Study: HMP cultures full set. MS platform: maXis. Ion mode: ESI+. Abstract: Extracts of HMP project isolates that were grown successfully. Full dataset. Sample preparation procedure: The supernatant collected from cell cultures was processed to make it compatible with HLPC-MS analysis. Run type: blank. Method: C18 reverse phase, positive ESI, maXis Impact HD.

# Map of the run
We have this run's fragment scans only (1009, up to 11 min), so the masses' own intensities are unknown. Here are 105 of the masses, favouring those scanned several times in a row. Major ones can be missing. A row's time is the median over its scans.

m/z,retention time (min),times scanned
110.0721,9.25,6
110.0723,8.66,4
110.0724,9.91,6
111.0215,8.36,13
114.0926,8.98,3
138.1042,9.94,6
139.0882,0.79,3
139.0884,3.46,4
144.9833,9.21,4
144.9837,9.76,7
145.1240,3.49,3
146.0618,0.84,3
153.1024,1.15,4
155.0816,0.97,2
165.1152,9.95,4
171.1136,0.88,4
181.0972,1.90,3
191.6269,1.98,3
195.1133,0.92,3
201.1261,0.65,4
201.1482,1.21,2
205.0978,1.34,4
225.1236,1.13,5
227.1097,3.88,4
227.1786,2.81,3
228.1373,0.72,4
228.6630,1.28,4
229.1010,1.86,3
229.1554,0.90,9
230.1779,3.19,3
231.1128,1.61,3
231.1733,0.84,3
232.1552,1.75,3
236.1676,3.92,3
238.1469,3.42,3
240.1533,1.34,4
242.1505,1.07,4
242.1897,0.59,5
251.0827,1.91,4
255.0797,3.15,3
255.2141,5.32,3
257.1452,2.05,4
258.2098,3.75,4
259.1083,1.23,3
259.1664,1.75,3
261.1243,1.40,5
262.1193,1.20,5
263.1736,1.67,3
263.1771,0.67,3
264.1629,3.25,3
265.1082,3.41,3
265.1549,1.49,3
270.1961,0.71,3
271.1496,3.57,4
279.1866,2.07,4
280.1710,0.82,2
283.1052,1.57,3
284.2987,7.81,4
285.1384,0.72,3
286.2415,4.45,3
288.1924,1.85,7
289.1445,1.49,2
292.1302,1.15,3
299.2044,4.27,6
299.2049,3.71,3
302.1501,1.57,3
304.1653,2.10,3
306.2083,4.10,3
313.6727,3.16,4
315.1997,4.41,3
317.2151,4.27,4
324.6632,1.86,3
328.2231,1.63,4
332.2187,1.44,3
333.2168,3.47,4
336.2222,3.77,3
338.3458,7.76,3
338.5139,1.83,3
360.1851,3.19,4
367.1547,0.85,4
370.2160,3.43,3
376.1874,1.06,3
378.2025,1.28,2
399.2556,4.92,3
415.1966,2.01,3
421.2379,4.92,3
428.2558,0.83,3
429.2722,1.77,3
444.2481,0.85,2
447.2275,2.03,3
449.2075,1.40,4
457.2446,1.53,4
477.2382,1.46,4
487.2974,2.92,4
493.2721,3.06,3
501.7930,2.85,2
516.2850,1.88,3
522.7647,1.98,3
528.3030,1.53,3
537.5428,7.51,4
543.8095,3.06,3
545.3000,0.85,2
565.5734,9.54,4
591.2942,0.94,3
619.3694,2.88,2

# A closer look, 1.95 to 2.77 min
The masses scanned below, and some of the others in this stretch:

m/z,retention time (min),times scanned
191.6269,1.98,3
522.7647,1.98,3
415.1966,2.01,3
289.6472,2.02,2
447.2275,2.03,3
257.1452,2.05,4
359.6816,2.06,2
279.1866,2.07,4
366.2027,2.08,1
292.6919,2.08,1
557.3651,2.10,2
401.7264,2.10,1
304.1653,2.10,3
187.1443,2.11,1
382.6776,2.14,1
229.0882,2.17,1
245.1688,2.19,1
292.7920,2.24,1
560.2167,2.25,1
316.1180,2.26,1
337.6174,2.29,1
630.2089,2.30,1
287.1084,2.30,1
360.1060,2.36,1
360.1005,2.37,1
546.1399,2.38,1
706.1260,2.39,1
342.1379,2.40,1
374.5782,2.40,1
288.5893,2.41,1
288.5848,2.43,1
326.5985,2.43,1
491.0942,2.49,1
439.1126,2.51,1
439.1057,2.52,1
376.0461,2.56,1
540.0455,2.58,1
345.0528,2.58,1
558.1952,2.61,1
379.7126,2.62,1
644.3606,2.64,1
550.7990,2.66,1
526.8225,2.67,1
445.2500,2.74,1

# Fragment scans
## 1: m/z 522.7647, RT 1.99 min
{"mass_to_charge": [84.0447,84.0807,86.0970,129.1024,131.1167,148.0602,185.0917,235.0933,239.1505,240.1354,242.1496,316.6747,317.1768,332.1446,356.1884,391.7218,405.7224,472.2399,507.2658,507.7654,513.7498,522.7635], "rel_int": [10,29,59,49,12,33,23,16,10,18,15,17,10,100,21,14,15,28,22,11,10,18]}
By mass alone: 129.1024 C6H13N2O+, 86.0970 C5H12N+, 84.0807 C5H10N+, 84.0447 C4H6NO+. Often a marker: 86.0970 (leucine or isoleucine immonium), 84.0807 (lysine or pipecolate immonium); isomers are possible. No confident formula. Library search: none.

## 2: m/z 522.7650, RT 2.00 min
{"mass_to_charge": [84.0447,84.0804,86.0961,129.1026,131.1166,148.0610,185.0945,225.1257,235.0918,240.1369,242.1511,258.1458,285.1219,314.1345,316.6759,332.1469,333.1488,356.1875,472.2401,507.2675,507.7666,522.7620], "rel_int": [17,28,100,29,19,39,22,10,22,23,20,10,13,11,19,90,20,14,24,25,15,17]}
By mass alone: 129.1026 C6H13N2O+, 86.0961 C5H12N+, 84.0804 C5H10N+, 84.0447 C4H6NO+. Often a marker: 86.0961 (leucine or isoleucine immonium), 84.0804 (lysine or pipecolate immonium), 84.0447 (glutamate or glutamine fragment); isomers are possible. No confident formula. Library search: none.

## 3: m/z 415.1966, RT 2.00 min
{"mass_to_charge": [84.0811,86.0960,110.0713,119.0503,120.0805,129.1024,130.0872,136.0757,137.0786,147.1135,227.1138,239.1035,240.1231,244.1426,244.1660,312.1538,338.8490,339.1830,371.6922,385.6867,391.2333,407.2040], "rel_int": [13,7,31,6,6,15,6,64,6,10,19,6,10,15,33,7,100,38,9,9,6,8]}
Best ion formula, uncertain: C21H27N4O5+. This scan alone may not settle the call.
Peaks: 312.1538 C14H22N3O5+; 244.1660 C11H22N3O3+; 244.1426 C14H18N3O+; 240.1231 C12H18NO4+; 239.1035 C11H15N2O4+; 227.1138 C9H15N4O3+; 147.1135 C6H15N2O2+; 136.0757 C8H10NO+; 129.1024 C6H13N2O+; 120.0805 C8H10N+; 110.0713 C5H8N3+; 86.0960 C5H12N+; 84.0811 C5H10N+

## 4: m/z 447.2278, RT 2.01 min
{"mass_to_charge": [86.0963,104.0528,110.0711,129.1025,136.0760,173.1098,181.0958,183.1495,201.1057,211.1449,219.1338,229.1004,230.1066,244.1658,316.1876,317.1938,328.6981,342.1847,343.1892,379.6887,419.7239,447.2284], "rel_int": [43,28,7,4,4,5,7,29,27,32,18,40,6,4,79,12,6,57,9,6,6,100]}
Ion C19H35N4O6S+, likely [M+H]+ of C19H34N4O6S; structure open.
Possible structures for C19H34N4O6S [M+H]+ (probability): CSCCC(N)C(=O)N1CCCC1C(=O)NC(CC(C)C)C(=O)NC(CO)C(=O)O (in silico) 0.08; CCC(C)C(NC(=O)C1CCCN1C(=O)C(N)CCSC)C(=O)NC(CO)C(=O)O (in silico) 0.07; none of these 0.85
Peaks: 342.1847 C16H28N3O3S+; 244.1658 C11H22N3O3+; 219.1338 C9H19N2O4+; 211.1449 C11H19N2O2+; 201.1057 C9H17N2OS+; 183.1495 C10H19N2O+; 181.0958 C9H13N2O2+; 173.1098 C8H17N2S+; 136.0760 C8H10NO+; 129.1025 C6H13N2O+; 110.0711 C5H8N3+; 104.0528 C4H10NS+; 86.0963 C5H12N+

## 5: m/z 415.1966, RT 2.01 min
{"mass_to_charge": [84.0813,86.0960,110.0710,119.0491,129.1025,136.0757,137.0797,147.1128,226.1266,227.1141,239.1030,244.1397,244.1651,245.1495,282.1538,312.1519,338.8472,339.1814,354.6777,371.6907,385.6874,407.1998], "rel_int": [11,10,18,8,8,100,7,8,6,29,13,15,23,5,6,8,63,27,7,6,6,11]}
Best ion formula, uncertain: C21H27N4O5+. This scan alone may not settle the call.
Peaks: 339.1814 C19H23N4O2+; 245.1495 C11H21N2O4+; 244.1651 C11H22N3O3+; 239.1030 C11H15N2O4+; 227.1141 C9H15N4O3+; 147.1128 C6H15N2O2+; 136.0757 C8H10NO+; 129.1025 C6H13N2O+; 119.0491 C8H7O+; 110.0710 C5H8N3+; 86.0960 C5H12N+; 84.0813 C5H10N+

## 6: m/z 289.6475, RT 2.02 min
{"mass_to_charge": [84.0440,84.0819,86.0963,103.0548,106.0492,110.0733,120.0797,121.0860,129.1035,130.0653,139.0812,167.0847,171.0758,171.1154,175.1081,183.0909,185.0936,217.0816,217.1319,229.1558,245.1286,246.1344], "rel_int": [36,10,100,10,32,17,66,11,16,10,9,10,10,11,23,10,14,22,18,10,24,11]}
By mass alone: 86.0963 C5H12N+, 84.0440 C4H6NO+. Often a marker: 86.0963 (leucine or isoleucine immonium), 84.0440 (glutamate or glutamine fragment); isomers are possible. No confident formula. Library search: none.

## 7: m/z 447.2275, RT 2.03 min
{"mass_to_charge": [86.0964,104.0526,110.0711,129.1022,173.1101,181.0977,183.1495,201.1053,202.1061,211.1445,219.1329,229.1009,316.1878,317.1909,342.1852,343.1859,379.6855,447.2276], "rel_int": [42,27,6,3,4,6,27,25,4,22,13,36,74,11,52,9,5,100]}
Ion C19H35N4O6S+, likely [M+H]+ of C19H34N4O6S; structure open.
Possible structures for C19H34N4O6S [M+H]+ (probability): CSCCC(N)C(=O)N1CCCC1C(=O)NC(CC(C)C)C(=O)NC(CO)C(=O)O (in silico) 0.08; CCC(C)C(NC(=O)C1CCCN1C(=O)C(N)CCSC)C(=O)NC(CO)C(=O)O (in silico) 0.07; none of these 0.85
Peaks: 447.2276 precursor; 342.1852 C16H28N3O3S+; 219.1329 C9H19N2O4+; 211.1445 C11H19N2O2+; 201.1053 C9H17N2OS+; 183.1495 C10H19N2O+; 181.0977 C9H13N2O2+; 173.1101 C8H17N2S+; 129.1022 C6H13N2O+; 110.0711 C5H8N3+; 104.0526 C4H10NS+; 86.0964 C5H12N+

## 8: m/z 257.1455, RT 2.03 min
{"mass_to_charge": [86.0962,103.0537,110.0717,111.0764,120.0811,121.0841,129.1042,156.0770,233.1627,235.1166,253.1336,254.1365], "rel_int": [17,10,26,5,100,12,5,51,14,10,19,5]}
Best ion formula, uncertain: C10H22N2NaO4+. This spectrum alone may not be enough to confirm it.
Peaks: 120.0811 C8H10N+; 103.0537 C8H7+; 86.0962 C5H12N+

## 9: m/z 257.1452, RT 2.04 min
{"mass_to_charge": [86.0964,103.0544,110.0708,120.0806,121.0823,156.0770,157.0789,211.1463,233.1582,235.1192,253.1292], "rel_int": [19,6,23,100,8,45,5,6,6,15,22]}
By mass alone: 86.0964 C5H12N+. Often a marker: 86.0964 (leucine or isoleucine immonium); isomers are possible. No confident formula. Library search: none.

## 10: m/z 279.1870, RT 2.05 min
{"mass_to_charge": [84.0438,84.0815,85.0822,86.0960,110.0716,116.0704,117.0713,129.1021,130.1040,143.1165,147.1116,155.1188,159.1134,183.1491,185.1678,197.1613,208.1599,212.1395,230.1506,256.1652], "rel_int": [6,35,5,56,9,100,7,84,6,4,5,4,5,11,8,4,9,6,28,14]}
Best ion formula, uncertain: C19H23N2+. This scan alone may not settle the call. Much of the strong signal is not assigned to this ion.

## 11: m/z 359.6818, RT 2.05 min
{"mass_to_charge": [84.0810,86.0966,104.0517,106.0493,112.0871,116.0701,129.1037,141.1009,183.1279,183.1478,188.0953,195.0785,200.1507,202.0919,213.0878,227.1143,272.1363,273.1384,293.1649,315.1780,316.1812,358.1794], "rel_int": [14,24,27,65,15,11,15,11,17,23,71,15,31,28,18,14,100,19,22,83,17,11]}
By mass alone: 116.0701 C5H10NO2+, 106.0493 C3H8NO3+, 86.0966 C5H12N+, 84.0810 C5H10N+. Often a marker: 86.0966 (leucine or isoleucine immonium); isomers are possible. No confident formula. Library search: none.

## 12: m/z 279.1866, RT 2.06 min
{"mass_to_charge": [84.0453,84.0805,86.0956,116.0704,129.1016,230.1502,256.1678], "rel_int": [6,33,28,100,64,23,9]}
Best ion formula, uncertain: C19H23N2+. This scan alone may not settle the call. Much of the strong signal is not assigned to this ion.

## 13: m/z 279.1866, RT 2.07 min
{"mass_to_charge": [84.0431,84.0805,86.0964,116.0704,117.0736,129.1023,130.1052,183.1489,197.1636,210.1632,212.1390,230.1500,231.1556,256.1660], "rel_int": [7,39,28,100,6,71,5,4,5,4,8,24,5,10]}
Best ion formula, uncertain: C19H23N2+. This scan alone may not settle the call. Much of the strong signal is not assigned to this ion.

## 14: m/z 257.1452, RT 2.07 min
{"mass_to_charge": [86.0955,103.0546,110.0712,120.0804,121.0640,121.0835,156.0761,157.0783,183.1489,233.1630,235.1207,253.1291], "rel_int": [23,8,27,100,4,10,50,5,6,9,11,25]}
By mass alone: 86.0955 C5H12N+. Often a marker: 86.0955 (leucine or isoleucine immonium); isomers are possible. No confident formula. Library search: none.

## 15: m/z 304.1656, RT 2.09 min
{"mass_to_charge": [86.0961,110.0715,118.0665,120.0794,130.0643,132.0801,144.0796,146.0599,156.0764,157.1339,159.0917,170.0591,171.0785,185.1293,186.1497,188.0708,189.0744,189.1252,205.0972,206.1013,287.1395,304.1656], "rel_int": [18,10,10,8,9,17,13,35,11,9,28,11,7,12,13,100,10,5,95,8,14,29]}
[M+H]+ of C16H21N3O3; a weak lead is Val-trp, CC(C)C(N)C(=O)NC(Cc1c[nH]c2ccccc12)C(=O)O or something close to it. Class: Carboxylic acids and derivatives.
Peaks: 304.1656 precursor; 287.1395 C16H19N2O3+; 205.0972 C11H13N2O2+; 188.0708 C11H10NO2+; 185.1293 C9H17N2O2+; 170.0591 C11H8NO+; 159.0917 C10H11N2+; 157.1339 C8H17N2O+; 156.0764 C6H10N3O2+; 146.0599 C9H8NO+; 144.0796 C10H10N+; 132.0801 C9H10N+; 130.0643 C9H8N+; 120.0794 C8H10N+; 110.0715 C5H8N3+; 86.0961 C5H12N+

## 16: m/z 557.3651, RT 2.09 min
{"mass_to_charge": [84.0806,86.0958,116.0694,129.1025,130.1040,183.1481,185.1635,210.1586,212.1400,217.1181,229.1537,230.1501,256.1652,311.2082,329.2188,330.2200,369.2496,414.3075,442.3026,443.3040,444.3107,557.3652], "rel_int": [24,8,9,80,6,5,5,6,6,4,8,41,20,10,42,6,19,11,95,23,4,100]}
[M+H]+ of C26H48N6O7; a weak lead is CCC(C)C(NC(=O)C(NC(=O)C(CCCCN)NC(=O)C(N)C(C)O)C(C)C)C(=O)N1CCCC1C(=O)O or something close to it.
Possible structures for C26H48N6O7 [M+H]+ (probability): CCC(C)C(NC(=O)C(NC(=O)C(CCCCN)NC(=O)C(N)C(C)O)C(C)C)C(=O)N1CCCC1C(=O)O 0.16; none of these 0.84
Peaks: 557.3652 precursor; 442.3026 C21H40N5O5+; 369.2496 C18H33N4O4+; 256.1652 C12H22N3O3+; 230.1501 C10H20N3O3+; 229.1537 C11H21N2O3+; 210.1586 C11H20N3O+; 185.1635 C10H21N2O+; 183.1481 C10H19N2O+; 129.1025 C6H13N2O+; 116.0694 C5H10NO2+; 86.0958 C5H12N+; 84.0806 C5H10N+

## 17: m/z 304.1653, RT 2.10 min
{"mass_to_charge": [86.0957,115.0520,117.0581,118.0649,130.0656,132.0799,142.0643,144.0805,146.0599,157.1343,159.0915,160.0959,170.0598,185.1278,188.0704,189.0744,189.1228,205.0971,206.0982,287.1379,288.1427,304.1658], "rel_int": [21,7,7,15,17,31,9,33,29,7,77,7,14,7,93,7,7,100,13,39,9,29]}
[M+H]+ of C16H21N3O3; a weak lead is tryptophylvaline, CC(C)C(NC(=O)C(N)Cc1c[nH]c2ccccc12)C(=O)O or something close to it. Class: Carboxylic acids and derivatives.
Peaks: 304.1658 precursor; 287.1379 C16H19N2O3+; 205.0971 C11H13N2O2+; 189.1228 C8H17N2O3+; 188.0704 C11H10NO2+; 185.1278 C9H17N2O2+; 170.0598 C11H8NO+; 159.0915 C10H11N2+; 157.1343 C8H17N2O+; 146.0599 C9H8NO+; 144.0805 C10H10N+; 142.0643 C10H8N+; 132.0799 C9H10N+; 130.0656 C9H8N+; 118.0649 C8H8N+; 86.0957 C5H12N+

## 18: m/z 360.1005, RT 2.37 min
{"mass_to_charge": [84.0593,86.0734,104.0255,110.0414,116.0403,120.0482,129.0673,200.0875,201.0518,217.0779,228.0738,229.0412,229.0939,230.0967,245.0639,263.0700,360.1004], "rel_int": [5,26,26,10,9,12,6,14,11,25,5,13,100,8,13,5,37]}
Ranked ion formulas (unconfirmed): C15H17F3N3O2S+ 0.63. If right, neutral C15H16F3N3O2S, [M+H]+. Under C15H17F3N3O2S+: peaks explained: 263.0700 C12H14F3OS+, 229.0939 C11H12F3N2+, 229.0412 C12H9N2OS+, 228.0738 C10H9F3N3+, 120.0482 C4H10NOS+, 110.0414 C3H6F2NO+. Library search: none.

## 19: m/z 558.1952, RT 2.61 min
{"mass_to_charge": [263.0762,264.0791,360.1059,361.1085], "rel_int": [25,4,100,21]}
Ranked ion formulas (unconfirmed): C28H32NO11+ 0.24. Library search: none.

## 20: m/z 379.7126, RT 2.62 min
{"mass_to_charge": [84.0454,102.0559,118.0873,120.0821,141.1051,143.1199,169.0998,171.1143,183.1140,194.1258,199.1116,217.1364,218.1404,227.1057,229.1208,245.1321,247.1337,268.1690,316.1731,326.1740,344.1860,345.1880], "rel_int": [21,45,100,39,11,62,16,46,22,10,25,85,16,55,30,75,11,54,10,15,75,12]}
By mass alone: 102.0559 C4H8NO2+, 84.0454 C4H6NO+. Often a marker: 84.0454 (glutamate or glutamine fragment); isomers are possible. No confident formula. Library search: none.

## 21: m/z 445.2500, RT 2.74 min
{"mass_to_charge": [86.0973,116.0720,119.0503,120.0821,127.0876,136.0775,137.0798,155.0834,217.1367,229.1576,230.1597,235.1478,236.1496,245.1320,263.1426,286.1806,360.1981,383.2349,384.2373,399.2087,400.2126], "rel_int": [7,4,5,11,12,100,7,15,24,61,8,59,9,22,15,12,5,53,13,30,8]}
Neutral losses: C2H6O to 399.2087. By mass alone: 86.0973 C5H12N+. No confident formula. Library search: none.

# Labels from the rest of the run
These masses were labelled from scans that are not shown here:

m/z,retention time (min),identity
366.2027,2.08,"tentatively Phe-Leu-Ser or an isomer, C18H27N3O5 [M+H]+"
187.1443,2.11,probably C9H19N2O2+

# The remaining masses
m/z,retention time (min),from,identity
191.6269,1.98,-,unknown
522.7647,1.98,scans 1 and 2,unknown
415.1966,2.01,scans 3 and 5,tentatively C21H27N4O5+
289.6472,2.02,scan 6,unknown
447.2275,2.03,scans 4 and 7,probably C19H34N4O6S [M+H]+
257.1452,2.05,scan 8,tentatively C10H22N2NaO4+
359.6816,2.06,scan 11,unknown
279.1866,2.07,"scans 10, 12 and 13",tentatively C19H23N2+ (the spectrum may be mixed)
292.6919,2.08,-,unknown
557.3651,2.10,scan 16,"tentatively CCC(C)C(NC(=O)C(NC(=O)C(CCCCN)NC(=O)C(N)C(C)O)C(C)C)C(=O)N1CCCC1C(=O)O or an isomer, C26H48N6O7 [M+H]+"
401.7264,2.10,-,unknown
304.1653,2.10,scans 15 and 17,"tentatively Val-trp or an isomer, C16H21N3O3 [M+H]+"
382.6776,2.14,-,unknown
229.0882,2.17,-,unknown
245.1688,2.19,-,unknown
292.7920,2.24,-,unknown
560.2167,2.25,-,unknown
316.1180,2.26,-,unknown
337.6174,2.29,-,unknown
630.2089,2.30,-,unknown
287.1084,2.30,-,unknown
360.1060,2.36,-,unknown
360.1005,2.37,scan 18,unknown
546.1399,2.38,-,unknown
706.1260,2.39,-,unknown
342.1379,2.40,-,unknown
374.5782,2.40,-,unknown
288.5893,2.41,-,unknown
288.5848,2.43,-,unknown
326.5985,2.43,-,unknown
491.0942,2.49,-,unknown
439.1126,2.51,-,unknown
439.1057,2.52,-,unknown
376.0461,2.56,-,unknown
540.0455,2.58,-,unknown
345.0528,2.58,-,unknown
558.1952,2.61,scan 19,unknown
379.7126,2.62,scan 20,unknown
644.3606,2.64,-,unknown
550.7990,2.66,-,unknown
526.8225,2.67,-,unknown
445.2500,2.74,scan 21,unknown